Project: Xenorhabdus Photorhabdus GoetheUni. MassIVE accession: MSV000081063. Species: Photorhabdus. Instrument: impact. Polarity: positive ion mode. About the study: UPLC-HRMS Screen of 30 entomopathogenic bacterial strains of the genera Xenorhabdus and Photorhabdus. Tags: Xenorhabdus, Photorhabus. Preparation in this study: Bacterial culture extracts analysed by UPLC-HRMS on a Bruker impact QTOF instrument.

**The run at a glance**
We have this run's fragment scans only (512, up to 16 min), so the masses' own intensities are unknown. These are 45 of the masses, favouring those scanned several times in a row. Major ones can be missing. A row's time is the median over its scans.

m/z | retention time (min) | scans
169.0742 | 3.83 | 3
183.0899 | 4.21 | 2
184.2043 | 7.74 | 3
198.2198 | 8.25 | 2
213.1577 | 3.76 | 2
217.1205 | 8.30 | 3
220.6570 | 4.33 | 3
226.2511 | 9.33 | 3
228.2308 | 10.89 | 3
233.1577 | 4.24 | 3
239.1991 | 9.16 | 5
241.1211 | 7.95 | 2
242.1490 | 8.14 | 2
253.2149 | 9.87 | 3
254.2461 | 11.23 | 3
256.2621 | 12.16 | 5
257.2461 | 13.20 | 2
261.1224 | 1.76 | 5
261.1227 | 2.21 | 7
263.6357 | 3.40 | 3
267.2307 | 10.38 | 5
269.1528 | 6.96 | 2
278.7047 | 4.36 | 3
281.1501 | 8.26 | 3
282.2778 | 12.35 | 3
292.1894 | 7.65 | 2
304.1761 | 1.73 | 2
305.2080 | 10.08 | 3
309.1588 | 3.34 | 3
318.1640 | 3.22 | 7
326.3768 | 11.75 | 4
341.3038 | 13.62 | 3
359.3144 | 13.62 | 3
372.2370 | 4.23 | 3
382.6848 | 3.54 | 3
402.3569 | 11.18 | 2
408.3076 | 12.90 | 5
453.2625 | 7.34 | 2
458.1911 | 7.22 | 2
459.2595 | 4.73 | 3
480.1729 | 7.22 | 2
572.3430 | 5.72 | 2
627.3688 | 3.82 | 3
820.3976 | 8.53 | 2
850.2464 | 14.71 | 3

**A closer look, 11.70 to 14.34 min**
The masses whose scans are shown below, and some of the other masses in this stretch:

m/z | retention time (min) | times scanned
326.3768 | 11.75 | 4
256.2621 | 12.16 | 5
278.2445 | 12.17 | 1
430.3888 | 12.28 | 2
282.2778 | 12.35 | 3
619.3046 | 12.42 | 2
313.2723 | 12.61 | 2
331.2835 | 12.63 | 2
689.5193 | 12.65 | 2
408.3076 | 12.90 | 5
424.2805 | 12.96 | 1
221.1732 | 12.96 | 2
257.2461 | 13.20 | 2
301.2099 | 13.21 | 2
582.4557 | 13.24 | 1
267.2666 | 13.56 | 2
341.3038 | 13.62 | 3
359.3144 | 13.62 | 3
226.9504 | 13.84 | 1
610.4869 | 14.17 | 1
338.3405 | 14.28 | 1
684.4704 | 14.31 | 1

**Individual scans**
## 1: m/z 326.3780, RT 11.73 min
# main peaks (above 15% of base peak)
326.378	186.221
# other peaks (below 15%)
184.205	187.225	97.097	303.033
Didecyl-dimethylammonium, CCCCCCCCCC[N+](C)(C)CCCCCCCCCC or a close isomer (C22H48N, [M]+). Estimated probability 0.96. Likely class: Organonitrogen compounds.
Peak formulas, by exact mass: 184.205 C12H26N+ loss of C10H22; 186.221 C12H28N+ loss of C10H20; 326.378 C22H48N+ (precursor)

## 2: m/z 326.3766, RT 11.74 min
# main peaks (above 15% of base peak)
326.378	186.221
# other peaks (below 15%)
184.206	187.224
Didecyl-dimethylammonium, CCCCCCCCCC[N+](C)(C)CCCCCCCCCC or a close isomer (C22H48N, [M]+). Estimated probability 0.96. Likely class: Organonitrogen compounds.
Peak formulas, by exact mass: 184.206 C12H26N+ loss of C10H22; 186.221 C12H28N+ loss of C10H20; 326.378 C22H48N+ (precursor)

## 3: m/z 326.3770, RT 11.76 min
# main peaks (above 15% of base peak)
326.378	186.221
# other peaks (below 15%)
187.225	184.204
Didecyl-dimethylammonium, CCCCCCCCCC[N+](C)(C)CCCCCCCCCC or a close isomer (C22H48N, [M]+). Estimated probability 0.96. Likely class: Organonitrogen compounds.
Peak formulas, by exact mass: 184.204 C12H26N+ loss of C10H22; 186.221 C12H28N+ loss of C10H20; 326.378 C22H48N+ (precursor)

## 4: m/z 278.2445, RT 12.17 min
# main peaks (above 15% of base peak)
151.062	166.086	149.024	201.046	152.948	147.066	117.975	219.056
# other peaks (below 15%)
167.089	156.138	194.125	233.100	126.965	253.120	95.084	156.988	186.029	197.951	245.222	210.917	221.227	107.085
The ion is C16H33NNaO+. Another ion of the same compound would help confirm this. Much of the strong signal is not assigned to this ion.

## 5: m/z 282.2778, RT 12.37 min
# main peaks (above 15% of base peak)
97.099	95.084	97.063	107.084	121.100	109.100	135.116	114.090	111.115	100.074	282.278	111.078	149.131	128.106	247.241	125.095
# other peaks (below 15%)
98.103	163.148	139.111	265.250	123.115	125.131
The ion is C18H36NO+. Estimated probability 1.00. Likely class: Fatty Acyls.
Peak formulas, by exact mass: 95.084 C7H11+ loss of C11H25NO; 97.063 C6H9O+ loss of C12H27N; 97.099 C7H13+ loss of C11H23NO; 100.074 C5H10NO+ loss of C13H26; 107.084 C8H11+; 109.100 C8H13+ loss of C10H23NO; 111.078 C7H11O+ loss of C11H25N; 111.115 C8H15+ loss of C10H21NO; 114.090 C6H12NO+ loss of C12H24; 121.100 C9H13+; 123.115 C9H15+ loss of C9H21NO; 125.095 C8H13O+ loss of C10H23N; 125.131 C9H17+ loss of C9H19NO; 128.106 C7H14NO+ loss of C11H22; 135.116 C10H15+; 139.111 C9H15O+ loss of C9H21N; 149.131 C11H17+; 247.241 C18H31+ loss of H2O + NH3; 265.250 C18H33O+ loss of NH3; 282.278 C18H36NO+ (precursor)

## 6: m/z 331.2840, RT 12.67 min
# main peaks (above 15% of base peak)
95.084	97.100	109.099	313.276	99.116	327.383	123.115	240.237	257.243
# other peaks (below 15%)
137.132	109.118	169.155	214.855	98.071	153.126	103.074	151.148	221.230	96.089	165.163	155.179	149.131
The ion is C19H39O4+. Estimated probability 0.94.
Peak formulas, by exact mass: 95.084 C7H11+; 97.100 C7H13+; 99.116 C7H15+; 103.074 C5H11O2+; 109.099 C8H13+; 123.115 C9H15+; 137.132 C10H17+; 149.131 C11H17+; 151.148 C11H19+; 153.126 C10H17O+; 155.179 C11H23+ loss of C8H16O4; 165.163 C12H21+; 169.155 C11H21O+ loss of C8H18O3; 257.243 C16H33O2+ loss of C3H6O2

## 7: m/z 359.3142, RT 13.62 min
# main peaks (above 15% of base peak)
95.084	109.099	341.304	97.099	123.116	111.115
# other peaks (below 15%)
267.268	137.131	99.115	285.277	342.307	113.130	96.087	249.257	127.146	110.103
Lipid MG 18:0 (C21H42O4, [M+H]+); chains and positions are not fixed. Estimated probability 0.90.
Peak formulas, by exact mass: 95.084 C7H11+; 97.099 C7H13+; 99.115 C7H15+; 109.099 C8H13+; 111.115 C8H15+; 113.130 C8H17+; 123.116 C9H15+; 137.131 C10H17+; 249.257 C18H33+; 267.268 C18H35O+ loss of C3H8O3; 285.277 C18H37O2+ loss of C3H6O2; 341.304 C21H41O3+ loss of H2O

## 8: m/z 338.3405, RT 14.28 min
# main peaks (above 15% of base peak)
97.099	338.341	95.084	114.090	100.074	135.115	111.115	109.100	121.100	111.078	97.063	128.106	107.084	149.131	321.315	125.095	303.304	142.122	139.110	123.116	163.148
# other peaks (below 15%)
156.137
[M+H]+ of FA 22:1 amide, C22H43NO; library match, given at the level the spectrum supports. Belongs to fatty acid amide.
Peak formulas, by exact mass: 95.084 C7H11+; 97.099 C7H13+; 100.074 C5H10NO+; 107.084 C8H11+; 109.100 C8H13+; 111.115 C8H15+; 114.090 C6H12NO+; 121.100 C9H13+; 123.116 C9H15+; 125.095 C8H13O+; 128.106 C7H14NO+; 135.115 C10H15+; 139.110 C9H15O+ loss of C13H29N; 142.122 C8H16NO+ loss of C14H28; 149.131 C11H17+; 156.137 C9H18NO+ loss of C13H26; 163.148 C12H19+; 303.304 C22H39+ loss of H2O + NH3; 321.315 C22H41O+ loss of NH3; 338.341 C22H44NO+ (precursor)

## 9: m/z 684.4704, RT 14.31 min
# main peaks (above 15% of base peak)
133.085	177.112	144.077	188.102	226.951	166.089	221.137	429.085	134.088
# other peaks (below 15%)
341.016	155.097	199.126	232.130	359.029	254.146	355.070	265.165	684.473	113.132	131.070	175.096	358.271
Low-mass fragments fit 113.132 C8H17+. No formula scored well. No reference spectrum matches.

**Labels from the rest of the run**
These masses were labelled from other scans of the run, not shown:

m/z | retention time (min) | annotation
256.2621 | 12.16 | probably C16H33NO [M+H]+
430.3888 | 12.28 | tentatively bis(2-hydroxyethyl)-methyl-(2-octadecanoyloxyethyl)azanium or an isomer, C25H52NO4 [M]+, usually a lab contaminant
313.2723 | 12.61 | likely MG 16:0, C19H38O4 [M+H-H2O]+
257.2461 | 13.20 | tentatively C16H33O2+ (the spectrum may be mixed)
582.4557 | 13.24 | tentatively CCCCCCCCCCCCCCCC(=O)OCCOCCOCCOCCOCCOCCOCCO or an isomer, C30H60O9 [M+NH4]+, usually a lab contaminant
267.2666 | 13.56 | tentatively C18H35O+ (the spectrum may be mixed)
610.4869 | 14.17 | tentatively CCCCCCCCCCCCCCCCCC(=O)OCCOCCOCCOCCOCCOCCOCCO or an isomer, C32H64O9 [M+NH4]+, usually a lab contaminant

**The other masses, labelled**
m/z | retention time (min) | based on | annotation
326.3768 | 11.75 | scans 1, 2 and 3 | Didecyl-dimethylammonium or an isomer, C22H48N [M]+, usually a lab contaminant
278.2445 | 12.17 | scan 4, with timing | probably [M+Na]+ of the molecule that gives 256.2621 (C16H33NO)
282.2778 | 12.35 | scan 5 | C18H36NO+
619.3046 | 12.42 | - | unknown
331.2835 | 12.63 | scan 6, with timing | probably [M+H]+ of the molecule that gives 313.2723 (likely MG 16:0)
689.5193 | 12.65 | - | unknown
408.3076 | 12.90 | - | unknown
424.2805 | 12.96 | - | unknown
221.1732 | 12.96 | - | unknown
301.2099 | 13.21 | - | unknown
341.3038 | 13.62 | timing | probably [M+H-H2O]+ of the molecule that gives 359.3144 (MG 18:0)
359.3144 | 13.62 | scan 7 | MG 18:0, C21H42O4 [M+H]+
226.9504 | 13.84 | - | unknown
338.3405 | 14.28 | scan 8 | putatively FA 22:1 amide, C22H43NO [M+H]+, usually a lab contaminant
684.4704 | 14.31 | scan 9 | unknown

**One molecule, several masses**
- At 12.16 min, 2 masses probably come from one molecule, C16H33NO: 256.2621 [M+H]+ and 278.2445 [M+Na]+.
- At 12.61 min, 2 masses probably come from one molecule, likely MG 16:0 (C19H38O4): 313.2723 [M+H-H2O]+ and 331.2835 [M+H]+.
- At 13.62 min, 2 masses probably come from one molecule, MG 18:0 (C21H42O4): 359.3144 [M+H]+ and 341.3038 [M+H-H2O]+.